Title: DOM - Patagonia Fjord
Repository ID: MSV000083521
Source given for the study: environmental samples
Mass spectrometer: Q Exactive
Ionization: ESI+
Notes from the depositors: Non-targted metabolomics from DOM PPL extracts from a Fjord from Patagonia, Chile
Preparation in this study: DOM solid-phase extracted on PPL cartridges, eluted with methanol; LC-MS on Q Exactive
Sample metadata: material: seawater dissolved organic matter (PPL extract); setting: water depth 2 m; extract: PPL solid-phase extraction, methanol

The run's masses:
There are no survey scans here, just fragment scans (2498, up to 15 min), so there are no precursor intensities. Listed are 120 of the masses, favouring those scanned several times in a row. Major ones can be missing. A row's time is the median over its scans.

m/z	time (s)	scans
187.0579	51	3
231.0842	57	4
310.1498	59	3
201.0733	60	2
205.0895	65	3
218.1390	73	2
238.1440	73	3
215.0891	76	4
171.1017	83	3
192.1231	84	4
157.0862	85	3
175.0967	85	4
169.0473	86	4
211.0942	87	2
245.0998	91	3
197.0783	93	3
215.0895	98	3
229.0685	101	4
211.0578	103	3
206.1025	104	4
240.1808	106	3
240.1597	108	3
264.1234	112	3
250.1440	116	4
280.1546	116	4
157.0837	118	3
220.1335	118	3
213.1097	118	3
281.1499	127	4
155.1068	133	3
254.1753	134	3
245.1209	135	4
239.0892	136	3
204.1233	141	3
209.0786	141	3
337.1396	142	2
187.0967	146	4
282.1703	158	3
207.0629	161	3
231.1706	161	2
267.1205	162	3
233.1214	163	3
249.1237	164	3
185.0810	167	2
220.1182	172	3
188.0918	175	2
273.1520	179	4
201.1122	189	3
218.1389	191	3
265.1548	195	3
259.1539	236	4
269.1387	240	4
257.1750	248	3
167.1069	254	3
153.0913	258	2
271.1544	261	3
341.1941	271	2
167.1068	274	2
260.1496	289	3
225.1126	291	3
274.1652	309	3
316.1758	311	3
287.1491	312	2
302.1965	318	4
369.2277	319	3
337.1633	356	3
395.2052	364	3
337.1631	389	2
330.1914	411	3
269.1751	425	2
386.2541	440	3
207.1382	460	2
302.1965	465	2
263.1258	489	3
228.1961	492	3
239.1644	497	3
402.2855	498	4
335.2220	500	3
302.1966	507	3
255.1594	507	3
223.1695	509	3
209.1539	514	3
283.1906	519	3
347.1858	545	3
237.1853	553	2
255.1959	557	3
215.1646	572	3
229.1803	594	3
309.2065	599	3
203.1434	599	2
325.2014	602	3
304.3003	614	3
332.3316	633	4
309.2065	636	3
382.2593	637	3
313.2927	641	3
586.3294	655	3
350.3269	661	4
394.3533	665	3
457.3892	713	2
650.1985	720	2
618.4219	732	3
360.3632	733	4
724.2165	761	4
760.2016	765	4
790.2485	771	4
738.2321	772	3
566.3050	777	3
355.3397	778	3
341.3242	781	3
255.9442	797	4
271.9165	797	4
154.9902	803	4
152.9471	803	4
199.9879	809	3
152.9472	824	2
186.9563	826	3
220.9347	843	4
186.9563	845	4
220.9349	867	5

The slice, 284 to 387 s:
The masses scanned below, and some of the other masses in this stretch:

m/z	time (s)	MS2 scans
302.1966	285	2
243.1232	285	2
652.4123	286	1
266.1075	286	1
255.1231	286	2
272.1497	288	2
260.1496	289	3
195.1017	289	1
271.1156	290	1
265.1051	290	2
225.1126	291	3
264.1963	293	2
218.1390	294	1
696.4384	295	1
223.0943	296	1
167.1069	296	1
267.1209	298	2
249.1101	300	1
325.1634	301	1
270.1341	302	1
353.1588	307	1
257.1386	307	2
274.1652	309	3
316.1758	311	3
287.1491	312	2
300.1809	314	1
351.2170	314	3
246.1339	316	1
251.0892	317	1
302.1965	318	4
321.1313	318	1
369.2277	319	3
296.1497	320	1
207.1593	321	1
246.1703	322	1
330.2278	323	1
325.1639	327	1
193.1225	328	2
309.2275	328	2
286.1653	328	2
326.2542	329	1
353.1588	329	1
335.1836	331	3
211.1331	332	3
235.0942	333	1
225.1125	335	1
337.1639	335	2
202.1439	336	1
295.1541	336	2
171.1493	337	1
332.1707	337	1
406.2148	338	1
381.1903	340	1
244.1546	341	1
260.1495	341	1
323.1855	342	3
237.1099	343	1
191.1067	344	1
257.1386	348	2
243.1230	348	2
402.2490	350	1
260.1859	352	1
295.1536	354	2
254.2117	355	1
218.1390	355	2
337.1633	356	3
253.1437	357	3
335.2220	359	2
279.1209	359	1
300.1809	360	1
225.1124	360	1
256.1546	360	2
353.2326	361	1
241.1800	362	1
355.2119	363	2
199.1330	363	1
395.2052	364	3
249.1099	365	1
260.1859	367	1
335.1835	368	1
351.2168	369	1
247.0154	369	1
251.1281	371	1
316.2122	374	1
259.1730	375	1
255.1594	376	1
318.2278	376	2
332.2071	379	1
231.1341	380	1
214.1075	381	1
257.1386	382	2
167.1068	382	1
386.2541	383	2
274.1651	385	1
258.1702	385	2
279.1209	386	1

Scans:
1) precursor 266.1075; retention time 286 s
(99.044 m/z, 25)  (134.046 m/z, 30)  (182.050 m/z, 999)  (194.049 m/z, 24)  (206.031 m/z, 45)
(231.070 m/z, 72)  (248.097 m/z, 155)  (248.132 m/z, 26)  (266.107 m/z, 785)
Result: [M+H]+ of C11H15N5OS, probably CSc1nc(NCC=C(C)CO)c2[nH]cnc2n1. Class: Imidazopyrimidines.
Ranked candidates for C11H15N5OS [M+H]+: CSc1nc(NCC=C(C)CO)c2[nH]cnc2n1 (0.79); other (0.21)
Peak formulas, by exact mass: 266.107: C11H16N5OS+ precursor; 248.097: C11H14N5S+ loss of H2O; 231.070: C11H11N4S+ loss of H2O + NH3; 182.050: C6H8N5S+ (piece *Nc1nc(SC)nc2nc[nH]c12)

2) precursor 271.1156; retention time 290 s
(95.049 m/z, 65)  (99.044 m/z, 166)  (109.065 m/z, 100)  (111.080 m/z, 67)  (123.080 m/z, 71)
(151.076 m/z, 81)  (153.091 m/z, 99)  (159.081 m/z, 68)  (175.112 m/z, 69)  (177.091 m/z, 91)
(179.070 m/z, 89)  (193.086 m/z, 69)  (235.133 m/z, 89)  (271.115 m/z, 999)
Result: C11H20NaO6+; most likely C11H20O6 as [M+Na]+. No structure assigned. Another ion of the same compound would help confirm this.
Peak formulas, by exact mass: 271.115: C11H20NaO6+ precursor; 193.086: C11H13O3+; 179.070: C10H11O3+; 177.091: C11H13O2+; 153.091: C9H13O2+; 151.076: C9H11O2+; 111.080: C7H11O+; 109.065: C7H9O+; 99.044: C5H7O2+; 95.049: C6H7O+

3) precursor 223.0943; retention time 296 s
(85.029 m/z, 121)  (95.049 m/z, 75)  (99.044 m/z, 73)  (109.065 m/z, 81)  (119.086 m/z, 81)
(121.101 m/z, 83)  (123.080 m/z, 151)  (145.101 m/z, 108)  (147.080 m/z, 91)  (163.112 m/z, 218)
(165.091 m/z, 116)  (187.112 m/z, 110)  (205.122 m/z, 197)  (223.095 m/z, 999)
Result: C10H16NaO4+; most likely C10H16O4 as [M+Na]+. No structure assigned.
Peak formulas, by exact mass: 223.095: C10H16NaO4+ precursor; 165.091: C10H13O2+; 147.080: C10H11O+; 119.086: C9H11+; 109.065: C7H9O+; 99.044: C5H7O2+; 95.049: C6H7O+; 85.029: C4H5O2+

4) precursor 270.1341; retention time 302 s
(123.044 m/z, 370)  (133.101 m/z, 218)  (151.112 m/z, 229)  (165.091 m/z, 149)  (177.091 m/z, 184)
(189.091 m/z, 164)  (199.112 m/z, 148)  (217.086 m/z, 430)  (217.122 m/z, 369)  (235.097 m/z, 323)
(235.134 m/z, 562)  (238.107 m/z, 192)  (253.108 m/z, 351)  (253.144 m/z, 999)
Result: C13H20NO5+; most likely C13H16O5 as [M+NH4]+. No structure assigned.
Peak formulas, by exact mass: 253.108: C13H17O5+ loss of NH3; 238.107: C12H16NO4+ loss of CH4O; 235.097: C13H15O4+ loss of H2O + NH3; 217.086: C13H13O3+ loss of 2 H2O + NH3; 189.091: C12H13O2+; 177.091: C11H13O2+ loss of C2H7NO3; 165.091: C10H13O2+; 151.112: C10H15O+; 123.044: C7H7O2+

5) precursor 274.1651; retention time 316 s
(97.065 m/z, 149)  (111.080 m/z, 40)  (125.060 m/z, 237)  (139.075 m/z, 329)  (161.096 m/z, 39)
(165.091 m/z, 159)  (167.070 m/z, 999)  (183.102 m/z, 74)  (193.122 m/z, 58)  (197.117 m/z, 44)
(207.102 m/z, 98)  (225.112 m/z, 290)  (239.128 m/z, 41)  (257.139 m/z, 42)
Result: C13H24NO5+; most likely C13H20O5 as [M+NH4]+. No structure assigned.
Peak formulas, by exact mass: 257.139: C13H21O5+ loss of NH3; 239.128: C13H19O4+ loss of H2O + NH3; 225.112: C12H17O4+; 207.102: C12H15O3+; 197.117: C11H17O3+ loss of C2H7NO2; 193.122: C12H17O2+; 183.102: C10H15O3+ loss of C3H9NO2; 165.091: C10H13O2+; 139.075: C8H11O2+; 125.060: C7H9O2+; 111.080: C7H11O+; 97.065: C6H9O+

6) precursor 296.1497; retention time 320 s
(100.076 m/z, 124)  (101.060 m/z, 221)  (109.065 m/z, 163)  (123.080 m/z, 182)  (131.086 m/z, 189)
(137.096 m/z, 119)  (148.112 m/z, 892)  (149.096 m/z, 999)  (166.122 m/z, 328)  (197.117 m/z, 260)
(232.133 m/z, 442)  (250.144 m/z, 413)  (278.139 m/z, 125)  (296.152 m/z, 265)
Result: Composition C15H22NO5+; not identified further.
Peak formulas, by exact mass: 296.152: C15H22NO5+ precursor; 278.139: C15H20NO4+ loss of H2O; 250.144: C14H20NO3+ loss of CH2O2; 232.133: C14H18NO2+ loss of CH2O2 + H2O; 197.117: C11H17O3+ loss of C4H5NO2; 166.122: C10H16NO+; 148.112: C10H14N+; 137.096: C9H13O+; 131.086: C10H11+; 109.065: C7H9O+; 101.060: C5H9O2+; 100.076: C5H10NO+

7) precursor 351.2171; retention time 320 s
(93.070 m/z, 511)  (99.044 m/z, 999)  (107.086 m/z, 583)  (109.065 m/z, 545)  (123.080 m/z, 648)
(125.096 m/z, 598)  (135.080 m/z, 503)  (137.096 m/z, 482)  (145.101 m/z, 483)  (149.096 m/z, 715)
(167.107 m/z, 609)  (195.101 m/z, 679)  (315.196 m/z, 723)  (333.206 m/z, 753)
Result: Composition C20H31O5+; not identified further.
Peak formulas, by exact mass: 333.206: C20H29O4+ loss of H2O; 315.196: C20H27O3+ loss of 2 H2O; 195.101: C11H15O3+; 167.107: C10H15O2+; 145.101: C11H13+; 137.096: C9H13O+; 125.096: C8H13O+; 109.065: C7H9O+; 107.086: C8H11+; 99.044: C5H7O2+; 93.070: C7H9+

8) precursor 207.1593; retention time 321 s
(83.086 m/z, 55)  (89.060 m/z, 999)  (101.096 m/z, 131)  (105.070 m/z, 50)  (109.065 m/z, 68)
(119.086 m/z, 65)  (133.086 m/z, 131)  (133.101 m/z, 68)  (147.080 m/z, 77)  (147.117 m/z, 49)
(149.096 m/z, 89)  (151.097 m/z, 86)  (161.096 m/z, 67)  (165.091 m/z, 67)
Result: Triethylene glycol monobutyl ether, CCCCOCCOCCOCCO; C10H22O4, [M+H]+. No standard was run. Class: Organooxygen compounds.
Ranked candidates for C10H22O4 [M+H]+: Triethylene glycol monobutyl ether, CCCCOCCOCCOCCO (0.92); other (0.08)
Peak formulas, by exact mass: 151.097: C6H15O4+ (piece *OCCOCCOCCO); 119.086: C9H11+; 109.065: C7H9O+; 105.070: C8H9+; 101.096: C6H13O+ (piece *CCOCCCC); 89.060: C4H9O2+ (piece *CCOCCO); 83.086: C6H11+

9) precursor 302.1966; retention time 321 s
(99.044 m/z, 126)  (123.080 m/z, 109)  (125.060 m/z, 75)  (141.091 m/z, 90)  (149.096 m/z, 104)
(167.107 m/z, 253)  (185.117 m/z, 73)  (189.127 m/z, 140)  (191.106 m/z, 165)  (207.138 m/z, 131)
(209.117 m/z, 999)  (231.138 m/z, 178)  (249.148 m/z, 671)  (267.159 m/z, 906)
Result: Composition C15H28NO5+; not identified further.
Peak formulas, by exact mass: 267.159: C15H23O4+ loss of H2O + NH3; 249.148: C15H21O3+ loss of 2 H2O + NH3; 231.138: C15H19O2+; 209.117: C12H17O3+; 207.138: C13H19O2+; 191.106: C12H15O2+; 189.127: C13H17O+; 185.117: C10H17O3+; 167.107: C10H15O2+; 141.091: C8H13O2+; 125.060: C7H9O2+; 99.044: C5H7O2+

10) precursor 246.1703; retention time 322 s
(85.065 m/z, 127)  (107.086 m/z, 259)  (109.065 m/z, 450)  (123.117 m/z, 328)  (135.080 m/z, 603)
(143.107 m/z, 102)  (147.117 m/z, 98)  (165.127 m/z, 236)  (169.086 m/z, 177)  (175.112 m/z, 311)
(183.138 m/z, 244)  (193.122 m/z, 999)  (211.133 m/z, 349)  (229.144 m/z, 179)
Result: Composition C12H24NO4+; not identified further.
Peak formulas, by exact mass: 229.144: C12H21O4+ loss of NH3; 211.133: C12H19O3+ loss of H2O + NH3; 193.122: C12H17O2+ loss of 2 H2O + NH3; 183.138: C11H19O2+ loss of CH5NO2; 175.112: C12H15O+; 169.086: C9H13O3+; 165.127: C11H17O+; 147.117: C11H15+; 143.107: C8H15O2+; 123.117: C9H15+; 109.065: C7H9O+; 107.086: C8H11+; 85.065: C5H9O+

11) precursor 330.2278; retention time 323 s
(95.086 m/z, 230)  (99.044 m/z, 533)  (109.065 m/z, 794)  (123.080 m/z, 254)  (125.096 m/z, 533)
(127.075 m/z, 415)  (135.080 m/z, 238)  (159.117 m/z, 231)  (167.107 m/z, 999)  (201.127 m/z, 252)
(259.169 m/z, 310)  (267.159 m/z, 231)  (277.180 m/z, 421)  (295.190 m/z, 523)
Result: C17H32NO5+; most likely C17H28O5 as [M+NH4]+. No structure assigned.
Peak formulas, by exact mass: 295.190: C17H27O4+ loss of H2O + NH3; 277.180: C17H25O3+ loss of 2 H2O + NH3; 267.159: C15H23O4+; 259.169: C17H23O2+; 201.127: C14H17O+; 167.107: C10H15O2+; 159.117: C12H15+; 127.075: C7H11O2+; 125.096: C8H13O+; 109.065: C7H9O+; 99.044: C5H7O2+; 95.086: C7H11+

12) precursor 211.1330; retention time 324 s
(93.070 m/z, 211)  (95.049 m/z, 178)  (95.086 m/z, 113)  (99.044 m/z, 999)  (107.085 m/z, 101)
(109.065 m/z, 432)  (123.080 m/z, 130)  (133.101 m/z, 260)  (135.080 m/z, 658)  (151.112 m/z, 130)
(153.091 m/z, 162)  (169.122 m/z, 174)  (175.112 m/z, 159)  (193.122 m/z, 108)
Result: Composition C12H19O3+; not identified further.
Peak formulas, by exact mass: 193.122: C12H17O2+ loss of H2O; 175.112: C12H15O+ loss of 2 H2O; 169.122: C10H17O2+ loss of C2H2O; 153.091: C9H13O2+ loss of C3H6O; 151.112: C10H15O+ loss of C2H4O2; 109.065: C7H9O+; 107.085: C8H11+; 99.044: C5H7O2+; 95.086: C7H11+; 95.049: C6H7O+; 93.070: C7H9+

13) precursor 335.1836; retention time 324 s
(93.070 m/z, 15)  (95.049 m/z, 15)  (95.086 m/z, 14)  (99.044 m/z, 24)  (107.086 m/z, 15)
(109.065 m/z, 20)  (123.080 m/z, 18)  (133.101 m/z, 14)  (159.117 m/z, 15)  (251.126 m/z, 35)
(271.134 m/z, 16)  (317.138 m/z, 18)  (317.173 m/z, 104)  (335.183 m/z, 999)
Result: C17H28NaO5+; most likely C17H28O5 as [M+Na]+. No structure assigned. Another ion of the same compound would help confirm this.
Peak formulas, by exact mass: 335.183: C17H28NaO5+ precursor; 317.173: C17H26NaO4+ loss of H2O; 251.126: C12H20NaO4+ loss of C5H8O; 159.117: C12H15+; 109.065: C7H9O+; 107.086: C8H11+; 99.044: C5H7O2+; 95.086: C7H11+; 95.049: C6H7O+; 93.070: C7H9+

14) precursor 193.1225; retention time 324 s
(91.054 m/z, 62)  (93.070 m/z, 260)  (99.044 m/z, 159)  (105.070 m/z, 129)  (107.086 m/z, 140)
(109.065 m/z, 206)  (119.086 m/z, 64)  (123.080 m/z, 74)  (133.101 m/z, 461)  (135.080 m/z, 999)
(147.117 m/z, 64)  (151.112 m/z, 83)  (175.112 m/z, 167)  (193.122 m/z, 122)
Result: Composition C12H17O2+; not identified further.
Peak formulas, by exact mass: 193.122: C12H17O2+ precursor; 175.112: C12H15O+ loss of H2O; 151.112: C10H15O+ loss of C2H2O; 147.117: C11H15+ loss of CH2O2; 119.086: C9H11+ loss of C3H6O2; 109.065: C7H9O+ loss of C5H8O; 107.086: C8H11+ loss of C4H6O2; 105.070: C8H9+ loss of C4H8O2; 99.044: C5H7O2+ loss of C7H10; 93.070: C7H9+; 91.054: C7H7+

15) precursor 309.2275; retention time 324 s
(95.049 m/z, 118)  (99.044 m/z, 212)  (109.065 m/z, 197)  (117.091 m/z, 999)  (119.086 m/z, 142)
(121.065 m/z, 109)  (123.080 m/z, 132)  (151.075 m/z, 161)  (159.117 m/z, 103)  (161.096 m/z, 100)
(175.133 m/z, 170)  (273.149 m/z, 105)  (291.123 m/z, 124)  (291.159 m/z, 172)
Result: C15H33O6+; most likely C15H32O6 as [M+H]+. No structure assigned.
Peak formulas, by exact mass: 175.133: C9H19O3+; 161.096: C11H13O+; 159.117: C12H15+; 151.075: C9H11O2+; 121.065: C8H9O+; 119.086: C9H11+; 117.091: C6H13O2+; 109.065: C7H9O+; 99.044: C5H7O2+; 95.049: C6H7O+

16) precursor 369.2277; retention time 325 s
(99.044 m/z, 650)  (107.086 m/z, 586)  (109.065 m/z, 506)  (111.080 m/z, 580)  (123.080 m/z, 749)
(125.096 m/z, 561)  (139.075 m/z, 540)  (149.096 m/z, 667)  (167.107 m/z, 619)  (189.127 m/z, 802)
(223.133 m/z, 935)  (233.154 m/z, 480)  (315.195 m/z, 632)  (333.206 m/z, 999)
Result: Composition C20H33O6+; not identified further.
Peak formulas, by exact mass: 333.206: C20H29O4+ loss of 2 H2O; 315.195: C20H27O3+ loss of 3 H2O; 233.154: C15H21O2+; 223.133: C13H19O3+; 189.127: C13H17O+; 167.107: C10H15O2+; 139.075: C8H11O2+; 125.096: C8H13O+; 111.080: C7H11O+; 109.065: C7H9O+; 107.086: C8H11+; 99.044: C5H7O2+

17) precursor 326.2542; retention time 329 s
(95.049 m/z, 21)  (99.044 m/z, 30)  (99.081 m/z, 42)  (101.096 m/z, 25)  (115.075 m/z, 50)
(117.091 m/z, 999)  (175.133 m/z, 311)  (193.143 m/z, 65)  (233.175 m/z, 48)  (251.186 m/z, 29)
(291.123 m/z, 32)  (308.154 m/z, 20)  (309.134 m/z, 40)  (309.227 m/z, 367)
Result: Elutes with scan 15, and together they fit one molecule, C15H32O6, as [M+H]+ there and [M+NH4]+ here. Tentatively PPG (5), CC(O)COC(C)COC(C)COC(C)COC(C)CO or a related isomer (C15H32O6, [M+NH4]+). Class: Organooxygen compounds.
Ranked candidates for C15H32O6 [M+NH4]+: PPG (5), CC(O)COC(C)COC(C)COC(C)COC(C)CO (0.33); OCCCOCCCOCCCOCCCOCCCO (0.22); CC(O)COCC(C)OCC(C)OCC(C)OCC(C)O (in silico) (0.06); CC(O)COC(C)COCC(C)OCC(C)OCC(C)O (0.04); CC(O)COCC(C)OC(C)COCC(C)OC(C)CO (0.03); other (0.32)
Peak formulas, by exact mass: 309.227: C15H33O6+ loss of NH3; 233.175: C12H25O4+; 193.143: C9H21O4+; 175.133: C9H19O3+; 117.091: C6H13O2+; 115.075: C6H11O2+; 99.081: C6H11O+

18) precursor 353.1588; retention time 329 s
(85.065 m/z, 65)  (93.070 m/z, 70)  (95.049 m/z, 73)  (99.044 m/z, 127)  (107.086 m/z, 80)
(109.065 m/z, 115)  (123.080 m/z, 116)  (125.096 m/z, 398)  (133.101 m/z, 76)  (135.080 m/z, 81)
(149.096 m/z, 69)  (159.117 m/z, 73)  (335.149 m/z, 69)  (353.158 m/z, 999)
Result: C18H25O7+; most likely C18H24O7 as [M+H]+. No structure assigned. This scan alone may not settle the call.
Peak formulas, by exact mass: 353.158: C18H25O7+ precursor; 335.149: C18H23O6+ loss of H2O; 159.117: C12H15+; 125.096: C8H13O+; 109.065: C7H9O+; 107.086: C8H11+; 99.044: C5H7O2+; 95.049: C6H7O+; 93.070: C7H9+; 85.065: C5H9O+

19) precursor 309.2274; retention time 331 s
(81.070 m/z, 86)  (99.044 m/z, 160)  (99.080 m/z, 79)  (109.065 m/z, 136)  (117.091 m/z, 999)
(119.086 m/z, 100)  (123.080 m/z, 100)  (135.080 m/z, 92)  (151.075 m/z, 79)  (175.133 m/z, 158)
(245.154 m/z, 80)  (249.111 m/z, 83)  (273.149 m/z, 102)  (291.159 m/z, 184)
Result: Elutes with scan 17, and together they fit one molecule, C15H32O6, as [M+NH4]+ there and [M+H]+ here. The ion is then C15H33O6+.
Peak formulas, by exact mass: 175.133: C9H19O3+; 151.075: C9H11O2+; 119.086: C9H11+; 117.091: C6H13O2+; 109.065: C7H9O+; 99.080: C6H11O+; 99.044: C5H7O2+; 81.070: C6H9+

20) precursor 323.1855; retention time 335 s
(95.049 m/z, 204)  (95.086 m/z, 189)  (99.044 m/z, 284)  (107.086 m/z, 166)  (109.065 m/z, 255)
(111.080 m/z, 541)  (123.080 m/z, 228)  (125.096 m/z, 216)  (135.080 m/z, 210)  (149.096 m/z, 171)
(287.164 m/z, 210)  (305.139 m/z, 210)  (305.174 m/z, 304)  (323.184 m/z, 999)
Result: Composition C18H27O5+; not identified further.
Peak formulas, by exact mass: 323.184: C18H27O5+ precursor; 305.174: C18H25O4+ loss of H2O; 287.164: C18H23O3+ loss of 2 H2O; 125.096: C8H13O+; 111.080: C7H11O+; 109.065: C7H9O+; 107.086: C8H11+; 99.044: C5H7O2+; 95.086: C7H11+; 95.049: C6H7O+

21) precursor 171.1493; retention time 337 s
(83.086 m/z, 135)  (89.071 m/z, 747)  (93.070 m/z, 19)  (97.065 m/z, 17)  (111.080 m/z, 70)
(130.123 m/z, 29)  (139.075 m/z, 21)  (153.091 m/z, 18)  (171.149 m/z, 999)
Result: C9H19N2O+; most likely C9H18N2O as [M+H]+. No structure assigned.
Ranked candidates for C9H18N2O [M+H]+: 3-Cyclohexyl-1,1-dimethylurea, CN(C)C(=O)NC1CCCCC1 (0.10); other (0.90)
Peak formulas, by exact mass: 171.149: C9H19N2O+ precursor; 111.080: C7H11O+ loss of C2H8N2; 89.071: C3H9N2O+ loss of C6H10; 83.086: C6H11+ loss of C3H8N2O

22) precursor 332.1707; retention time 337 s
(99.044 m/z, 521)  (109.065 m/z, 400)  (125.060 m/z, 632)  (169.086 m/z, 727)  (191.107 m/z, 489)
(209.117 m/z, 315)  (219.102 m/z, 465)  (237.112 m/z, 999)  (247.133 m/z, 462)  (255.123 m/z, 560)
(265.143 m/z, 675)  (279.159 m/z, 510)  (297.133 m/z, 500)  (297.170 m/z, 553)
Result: C15H26NO7+; most likely C15H22O7 as [M+NH4]+. No structure assigned.
Peak formulas, by exact mass: 297.133: C15H21O6+ loss of H2O + NH3; 255.123: C13H19O5+ loss of C2H7NO2; 237.112: C13H17O4+; 219.102: C13H15O3+; 209.117: C12H17O3+; 191.107: C12H15O2+; 169.086: C9H13O3+; 125.060: C7H9O2+; 109.065: C7H9O+; 99.044: C5H7O2+

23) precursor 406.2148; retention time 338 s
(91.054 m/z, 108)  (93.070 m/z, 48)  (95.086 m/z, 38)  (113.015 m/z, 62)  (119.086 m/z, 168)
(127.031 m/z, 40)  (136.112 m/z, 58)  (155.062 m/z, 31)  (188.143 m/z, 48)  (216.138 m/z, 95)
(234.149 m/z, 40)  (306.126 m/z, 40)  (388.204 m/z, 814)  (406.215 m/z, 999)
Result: C23H33ClNO3+; most likely C23H32ClNO3 as [M+H]+. No structure assigned.
Ranked candidates for C23H32ClNO3 [M+H]+: halichlorine, CC1C=CC(O)C=C(Cl)CCOC(=O)C2=CCC3CCCC4(CCCC14)N3C2 (0.19); other (0.81)
Peak formulas, by exact mass: 406.215: C23H33ClNO3+ precursor; 388.204: C23H31ClNO2+ loss of H2O; 306.126: C17H21ClNO2+; 234.149: C14H20NO2+; 216.138: C14H18NO+; 188.143: C13H18N+; 136.112: C9H14N+; 127.031: C7H8Cl+; 119.086: C9H11+; 113.015: C6H6Cl+; 95.086: C7H11+; 93.070: C7H9+; 91.054: C7H7+

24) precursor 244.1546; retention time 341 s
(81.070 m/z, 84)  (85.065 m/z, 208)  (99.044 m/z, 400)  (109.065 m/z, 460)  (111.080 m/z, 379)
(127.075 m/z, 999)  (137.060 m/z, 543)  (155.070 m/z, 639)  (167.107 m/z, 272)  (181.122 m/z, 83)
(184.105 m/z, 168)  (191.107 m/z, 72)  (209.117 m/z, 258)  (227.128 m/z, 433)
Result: C12H22NO4+; most likely C12H18O4 as [M+NH4]+. No structure assigned.
Peak formulas, by exact mass: 227.128: C12H19O4+ loss of NH3; 209.117: C12H17O3+ loss of H2O + NH3; 191.107: C12H15O2+ loss of 2 H2O + NH3; 181.122: C11H17O2+ loss of CH5NO2; 167.107: C10H15O2+ loss of C2H7NO2; 155.070: C8H11O3+ loss of C4H11NO; 127.075: C7H11O2+; 111.080: C7H11O+; 109.065: C7H9O+; 99.044: C5H7O2+; 85.065: C5H9O+; 81.070: C6H9+

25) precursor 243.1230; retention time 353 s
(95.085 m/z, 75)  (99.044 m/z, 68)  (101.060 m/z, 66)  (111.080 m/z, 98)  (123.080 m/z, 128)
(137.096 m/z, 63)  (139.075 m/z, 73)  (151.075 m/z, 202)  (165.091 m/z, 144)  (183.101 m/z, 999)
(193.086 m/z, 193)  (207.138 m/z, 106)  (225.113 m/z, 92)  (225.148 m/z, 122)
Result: C12H19O5+; most likely C12H18O5 as [M+H]+. No structure assigned.
Peak formulas, by exact mass: 225.113: C12H17O4+ loss of H2O; 193.086: C11H13O3+; 183.101: C10H15O3+ loss of C2H4O2; 165.091: C10H13O2+ loss of C2H6O3; 151.075: C9H11O2+ loss of C3H8O3; 139.075: C8H11O2+; 137.096: C9H13O+; 111.080: C7H11O+; 101.060: C5H9O2+; 99.044: C5H7O2+; 95.085: C7H11+

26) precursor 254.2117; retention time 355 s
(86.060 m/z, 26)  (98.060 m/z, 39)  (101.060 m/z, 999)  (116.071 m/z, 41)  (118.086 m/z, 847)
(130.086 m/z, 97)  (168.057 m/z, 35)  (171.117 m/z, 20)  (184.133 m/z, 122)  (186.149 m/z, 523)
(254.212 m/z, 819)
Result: Composition C15H28NO2+; not identified further.
Peak formulas, by exact mass: 254.212: C15H28NO2+ precursor; 186.149: C10H20NO2+ loss of C5H8; 184.133: C10H18NO2+ loss of C5H10; 130.086: C6H12NO2+; 118.086: C5H12NO2+; 116.071: C5H10NO2+; 101.060: C5H9O2+

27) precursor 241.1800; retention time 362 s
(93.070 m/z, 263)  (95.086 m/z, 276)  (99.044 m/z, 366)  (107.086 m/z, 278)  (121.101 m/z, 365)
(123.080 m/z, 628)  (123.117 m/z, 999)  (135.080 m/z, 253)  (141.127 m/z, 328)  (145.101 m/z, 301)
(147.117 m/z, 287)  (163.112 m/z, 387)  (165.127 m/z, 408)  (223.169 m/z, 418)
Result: Composition C14H25O3+; not identified further.
Peak formulas, by exact mass: 223.169: C14H23O2+ loss of H2O; 165.127: C11H17O+ loss of C3H8O2; 163.112: C11H15O+; 147.117: C11H15+; 145.101: C11H13+; 141.127: C9H17O+; 123.117: C9H15+; 107.086: C8H11+; 99.044: C5H7O2+; 95.086: C7H11+; 93.070: C7H9+

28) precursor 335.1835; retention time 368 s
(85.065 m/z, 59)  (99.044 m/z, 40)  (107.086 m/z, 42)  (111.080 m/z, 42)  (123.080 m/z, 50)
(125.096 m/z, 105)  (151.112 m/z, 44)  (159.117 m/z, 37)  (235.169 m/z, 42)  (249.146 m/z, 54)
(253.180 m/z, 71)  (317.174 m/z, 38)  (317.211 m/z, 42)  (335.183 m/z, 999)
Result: Best ion formula, uncertain: C17H28NaO5+. This spectrum alone may not be enough to confirm it.
Peak formulas, by exact mass: 335.183: C17H28NaO5+ precursor; 317.174: C17H26NaO4+ loss of H2O; 253.180: C15H25O3+ loss of C2H3NaO2; 249.146: C13H22NaO3+ loss of C4H6O2; 235.169: C15H23O2+; 159.117: C12H15+; 151.112: C10H15O+; 125.096: C8H13O+; 111.080: C7H11O+; 107.086: C8H11+; 99.044: C5H7O2+; 85.065: C5H9O+

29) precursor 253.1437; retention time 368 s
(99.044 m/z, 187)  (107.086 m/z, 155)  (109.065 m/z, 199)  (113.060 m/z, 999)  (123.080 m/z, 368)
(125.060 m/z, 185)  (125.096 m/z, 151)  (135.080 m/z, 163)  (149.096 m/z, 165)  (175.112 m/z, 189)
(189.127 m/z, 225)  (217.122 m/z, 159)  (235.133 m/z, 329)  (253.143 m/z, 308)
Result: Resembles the [M+H-H2O]+ spectrum of artemisinin (CC1CCC2C(C)C(=O)OC3OC4(C)CCC1C32OO4, m/z 265.1434); the precursor differs by -C. That gives C14H21O4+. The link is tentative.
Peak formulas, by exact mass: 253.143: C14H21O4+ precursor; 235.133: C14H19O3+ loss of H2O; 217.122: C14H17O2+ loss of 2 H2O; 189.127: C13H17O+ loss of CH2O2 + H2O; 175.112: C12H15O+ loss of C2H6O3; 125.060: C7H9O2+; 113.060: C6H9O2+; 109.065: C7H9O+; 107.086: C8H11+; 99.044: C5H7O2+

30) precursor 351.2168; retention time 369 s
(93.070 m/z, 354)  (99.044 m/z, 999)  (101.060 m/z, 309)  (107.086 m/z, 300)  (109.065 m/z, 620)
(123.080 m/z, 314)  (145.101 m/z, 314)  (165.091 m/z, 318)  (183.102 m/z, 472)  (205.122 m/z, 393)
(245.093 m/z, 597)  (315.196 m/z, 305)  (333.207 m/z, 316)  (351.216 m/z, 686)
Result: C20H31O5+; most likely C20H30O5 as [M+H]+. No structure assigned.
Peak formulas, by exact mass: 351.216: C20H31O5+ precursor; 333.207: C20H29O4+ loss of H2O; 315.196: C20H27O3+ loss of 2 H2O; 205.122: C13H17O2+; 183.102: C10H15O3+; 165.091: C10H13O2+; 145.101: C11H13+; 109.065: C7H9O+; 107.086: C8H11+; 101.060: C5H9O2+; 99.044: C5H7O2+; 93.070: C7H9+

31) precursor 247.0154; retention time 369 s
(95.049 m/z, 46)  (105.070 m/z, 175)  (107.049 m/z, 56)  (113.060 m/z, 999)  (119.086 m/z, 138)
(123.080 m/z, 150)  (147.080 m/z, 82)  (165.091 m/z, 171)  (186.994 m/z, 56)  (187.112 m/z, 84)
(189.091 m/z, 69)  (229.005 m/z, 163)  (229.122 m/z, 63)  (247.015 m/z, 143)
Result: Neutral losses: H2O to 229.005. Formula: undetermined. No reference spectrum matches.

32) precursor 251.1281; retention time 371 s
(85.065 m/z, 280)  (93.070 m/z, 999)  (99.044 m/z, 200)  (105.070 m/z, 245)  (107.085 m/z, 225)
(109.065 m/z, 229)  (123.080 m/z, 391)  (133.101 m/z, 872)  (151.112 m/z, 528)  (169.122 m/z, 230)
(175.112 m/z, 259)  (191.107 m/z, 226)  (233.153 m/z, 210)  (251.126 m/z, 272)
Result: Composition C14H19O4+; not identified further.
Peak formulas, by exact mass: 251.126: C14H19O4+ precursor; 191.107: C12H15O2+ loss of C2H4O2; 175.112: C12H15O+ loss of C2H4O3; 169.122: C10H17O2+ loss of C4H2O2; 151.112: C10H15O+; 109.065: C7H9O+; 107.085: C8H11+; 105.070: C8H9+; 99.044: C5H7O2+; 93.070: C7H9+; 85.065: C5H9O+

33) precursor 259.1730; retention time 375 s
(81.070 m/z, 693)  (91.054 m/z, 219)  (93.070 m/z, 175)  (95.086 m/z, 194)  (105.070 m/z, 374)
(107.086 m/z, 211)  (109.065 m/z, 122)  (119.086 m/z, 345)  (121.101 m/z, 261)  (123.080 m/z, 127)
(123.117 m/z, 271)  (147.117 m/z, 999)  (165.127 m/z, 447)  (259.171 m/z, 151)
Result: Tentative formulas, best first: C14H27O2S+, score 0.64. Assuming C14H27O2S+: assigned product ions: 165.127 C11H17O+, 147.117 C11H15+, 123.117 C9H15+, 119.086 C9H11+, 109.065 C7H9O+, 107.086 C8H11+, 105.070 C8H9+, 95.086 C7H11+, 93.070 C7H9+, 91.054 C7H7+, 81.070 C6H9+. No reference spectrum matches.

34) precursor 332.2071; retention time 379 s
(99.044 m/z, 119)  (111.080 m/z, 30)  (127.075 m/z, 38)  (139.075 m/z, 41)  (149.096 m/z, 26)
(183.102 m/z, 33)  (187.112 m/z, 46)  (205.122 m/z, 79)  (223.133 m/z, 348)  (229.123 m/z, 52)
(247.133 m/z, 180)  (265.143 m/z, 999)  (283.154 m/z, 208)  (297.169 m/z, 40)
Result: Composition C16H30NO6+; not identified further.
Peak formulas, by exact mass: 297.169: C16H25O5+ loss of H2O + NH3; 283.154: C15H23O5+; 265.143: C15H21O4+; 247.133: C15H19O3+; 229.123: C15H17O2+; 223.133: C13H19O3+; 205.122: C13H17O2+; 187.112: C13H15O+; 139.075: C8H11O2+; 99.044: C5H7O2+

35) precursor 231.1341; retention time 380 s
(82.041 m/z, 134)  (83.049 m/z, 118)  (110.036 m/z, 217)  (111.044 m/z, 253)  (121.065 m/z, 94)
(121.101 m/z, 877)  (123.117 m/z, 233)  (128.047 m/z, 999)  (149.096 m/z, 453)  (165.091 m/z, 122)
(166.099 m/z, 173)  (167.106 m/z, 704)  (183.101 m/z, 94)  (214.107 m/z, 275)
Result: C10H19N2O4+; most likely C10H15NO4 as [M+NH4]+. No structure assigned.
Peak formulas, by exact mass: 214.107: C10H16NO4+ loss of NH3; 123.117: C9H15+; 121.065: C8H9O+; 111.044: C6H7O2+; 110.036: C6H6O2+•; 83.049: C5H7O+

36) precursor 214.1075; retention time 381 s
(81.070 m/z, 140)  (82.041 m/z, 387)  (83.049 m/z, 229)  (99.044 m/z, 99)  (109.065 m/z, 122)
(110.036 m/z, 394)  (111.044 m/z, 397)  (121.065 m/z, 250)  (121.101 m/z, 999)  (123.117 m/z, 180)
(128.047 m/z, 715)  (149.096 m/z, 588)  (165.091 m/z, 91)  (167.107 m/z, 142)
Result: Elutes with scan 35, and together they fit one molecule, C10H15NO4, as [M+NH4]+ there and [M+H]+ here. That would make the ion C10H16NO4+.
Peak formulas, by exact mass: 123.117: C9H15+ loss of CHNO4; 121.065: C8H9O+ loss of C2H7NO3; 111.044: C6H7O2+; 110.036: C6H6O2+•; 109.065: C7H9O+; 99.044: C5H7O2+; 83.049: C5H7O+; 81.070: C6H9+

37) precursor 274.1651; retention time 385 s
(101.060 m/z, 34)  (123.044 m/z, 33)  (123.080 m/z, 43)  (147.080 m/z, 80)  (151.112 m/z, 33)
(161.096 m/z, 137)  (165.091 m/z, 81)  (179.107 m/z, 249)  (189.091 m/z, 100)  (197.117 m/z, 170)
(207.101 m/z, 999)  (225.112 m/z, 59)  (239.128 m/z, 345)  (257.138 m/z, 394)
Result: C13H24NO5+; most likely C13H20O5 as [M+NH4]+. No structure assigned.
Peak formulas, by exact mass: 257.138: C13H21O5+ loss of NH3; 239.128: C13H19O4+ loss of H2O + NH3; 225.112: C12H17O4+; 207.101: C12H15O3+; 197.117: C11H17O3+ loss of C2H7NO2; 189.091: C12H13O2+; 179.107: C11H15O2+; 165.091: C10H13O2+; 161.096: C11H13O+; 147.080: C10H11O+

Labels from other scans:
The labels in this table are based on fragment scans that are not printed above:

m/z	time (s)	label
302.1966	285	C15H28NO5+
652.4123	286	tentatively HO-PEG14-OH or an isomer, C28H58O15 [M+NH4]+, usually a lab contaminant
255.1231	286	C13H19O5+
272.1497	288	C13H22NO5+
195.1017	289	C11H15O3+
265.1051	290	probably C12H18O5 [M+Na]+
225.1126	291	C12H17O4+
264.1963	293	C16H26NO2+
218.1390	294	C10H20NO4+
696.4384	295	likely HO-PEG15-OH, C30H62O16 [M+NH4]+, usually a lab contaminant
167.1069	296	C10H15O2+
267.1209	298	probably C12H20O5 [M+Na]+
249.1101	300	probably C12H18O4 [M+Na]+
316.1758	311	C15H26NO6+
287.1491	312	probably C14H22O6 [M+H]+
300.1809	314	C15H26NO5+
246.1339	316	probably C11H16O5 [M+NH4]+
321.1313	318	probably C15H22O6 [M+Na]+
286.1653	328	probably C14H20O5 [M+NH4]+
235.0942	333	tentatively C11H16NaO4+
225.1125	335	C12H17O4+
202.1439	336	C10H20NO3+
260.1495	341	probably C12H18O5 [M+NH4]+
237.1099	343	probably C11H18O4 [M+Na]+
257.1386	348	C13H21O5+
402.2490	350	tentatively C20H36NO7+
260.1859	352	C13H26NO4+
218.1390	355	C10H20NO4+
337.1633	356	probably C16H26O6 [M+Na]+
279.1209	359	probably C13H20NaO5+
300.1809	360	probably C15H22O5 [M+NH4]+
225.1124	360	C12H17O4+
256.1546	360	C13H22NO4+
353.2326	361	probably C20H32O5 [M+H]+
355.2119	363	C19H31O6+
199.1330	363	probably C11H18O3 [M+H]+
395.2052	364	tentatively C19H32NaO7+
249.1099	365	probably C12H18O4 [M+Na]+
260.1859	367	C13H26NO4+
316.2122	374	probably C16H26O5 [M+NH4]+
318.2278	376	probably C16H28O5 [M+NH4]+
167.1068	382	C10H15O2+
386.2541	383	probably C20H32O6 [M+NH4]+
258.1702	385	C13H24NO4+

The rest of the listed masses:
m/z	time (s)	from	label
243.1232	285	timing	probably [M+H]+ of the molecule that gives 265.1051 (C12H18O5)
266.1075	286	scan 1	likely CSc1nc(NCC=C(C)CO)c2[nH]cnc2n1, C11H15N5OS [M+H]+
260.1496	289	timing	probably [M+NH4]+ of the molecule that gives 265.1051 (C12H18O5)
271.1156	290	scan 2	probably C11H20O6 [M+Na]+
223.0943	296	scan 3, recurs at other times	probably C10H16O4 [M+Na]+ (perhaps background, or a peak's tail)
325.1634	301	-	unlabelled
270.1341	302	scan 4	probably C13H16O5 [M+NH4]+
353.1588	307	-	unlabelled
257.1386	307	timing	probably [M+H]+ of the molecule that gives 274.1652 (C13H20O5)
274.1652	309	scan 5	probably C13H20O5 [M+NH4]+
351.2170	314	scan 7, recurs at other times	C20H31O5+ (perhaps background, or a peak's tail)
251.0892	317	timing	probably [M+Na]+ of the molecule that gives 246.1339 (C11H16O5)
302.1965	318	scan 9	C15H28NO5+
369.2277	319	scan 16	C20H33O6+
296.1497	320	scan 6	C15H22NO5+
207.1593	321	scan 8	Triethylene glycol monobutyl ether, C10H22O4 [M+H]+, usually a lab contaminant
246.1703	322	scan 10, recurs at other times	C12H24NO4+ (perhaps background, or a peak's tail)
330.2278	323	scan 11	probably C17H28O5 [M+NH4]+
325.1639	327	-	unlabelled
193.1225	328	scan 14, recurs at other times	C12H17O2+ (perhaps background, or a peak's tail)
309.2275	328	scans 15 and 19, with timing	probably [M+H]+ of the molecule that gives 326.2542 (tentatively PPG (5) or an isomer), usually a lab contaminant
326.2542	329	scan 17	tentatively PPG (5) or an isomer, C15H32O6 [M+NH4]+, usually a lab contaminant
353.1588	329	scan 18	probably C18H24O7 [M+H]+
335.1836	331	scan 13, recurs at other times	probably C17H28O5 [M+Na]+ (perhaps background, or a peak's tail)
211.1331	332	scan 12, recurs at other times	C12H19O3+ (perhaps background, or a peak's tail)
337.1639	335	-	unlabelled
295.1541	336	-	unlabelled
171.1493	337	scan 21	probably C9H18N2O [M+H]+
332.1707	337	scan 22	probably C15H22O7 [M+NH4]+
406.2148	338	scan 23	probably C23H32ClNO3 [M+H]+
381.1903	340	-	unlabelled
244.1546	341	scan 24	probably C12H18O4 [M+NH4]+
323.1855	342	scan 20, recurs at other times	C18H27O5+ (perhaps background, or a peak's tail)
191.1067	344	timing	probably [M+H-2H2O]+ of the molecule that gives 244.1546 (C12H18O4)
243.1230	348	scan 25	probably C12H18O5 [M+H]+
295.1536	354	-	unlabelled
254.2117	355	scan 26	C15H28NO2+
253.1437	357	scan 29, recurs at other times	C14H21O4+ (perhaps background, or a peak's tail)
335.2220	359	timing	probably [M+H-H2O]+ of the molecule that gives 353.2326 (C20H32O5)
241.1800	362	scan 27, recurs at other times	C14H25O3+ (perhaps background, or a peak's tail)
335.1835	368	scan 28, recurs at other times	tentatively C17H28NaO5+ (perhaps background, or a peak's tail)
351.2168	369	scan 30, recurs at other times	probably C20H30O5 [M+H]+ (perhaps background, or a peak's tail)
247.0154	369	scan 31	unlabelled
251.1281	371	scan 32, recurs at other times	C14H19O4+ (perhaps background, or a peak's tail)
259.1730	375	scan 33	unlabelled
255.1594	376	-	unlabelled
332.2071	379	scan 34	C16H30NO6+
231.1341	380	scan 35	probably C10H15NO4 [M+NH4]+
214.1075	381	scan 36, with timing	probably [M+H]+ of the molecule that gives 231.1341 (C10H15NO4)
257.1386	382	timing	probably [M+H]+ of the molecule that gives 274.1651 (C13H20O5)
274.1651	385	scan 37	probably C13H20O5 [M+NH4]+
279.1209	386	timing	probably [M+Na]+ of the molecule that gives 274.1651 (C13H20O5)

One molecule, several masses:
- At 290 s, 3 masses probably come from one molecule, C12H18O5: 265.1051 [M+Na]+, 243.1232 [M+H]+ and 260.1496 [M+NH4]+.
- At 309 s, 2 masses probably come from one molecule, C13H20O5: 274.1652 [M+NH4]+ and 257.1386 [M+H]+.
- At 316 s, 2 masses probably come from one molecule, C11H16O5: 246.1339 [M+NH4]+ and 251.0892 [M+Na]+.
- At 329 s, 2 masses probably come from one molecule, tentatively PPG (5) or an isomer (C15H32O6), usually a lab contaminant: 326.2542 [M+NH4]+ and 309.2275 [M+H]+.
- At 341 s, 2 masses probably come from one molecule, C12H18O4: 244.1546 [M+NH4]+ and 191.1067 [M+H-2H2O]+.
- At 361 s, 2 masses probably come from one molecule, C20H32O5: 353.2326 [M+H]+ and 335.2220 [M+H-H2O]+.
- At 380 s, 2 masses probably come from one molecule, C10H15NO4: 231.1341 [M+NH4]+ and 214.1075 [M+H]+.
- At 385 s, 3 masses probably come from one molecule, C13H20O5: 274.1651 [M+NH4]+, 257.1386 [M+H]+ and 279.1209 [M+Na]+.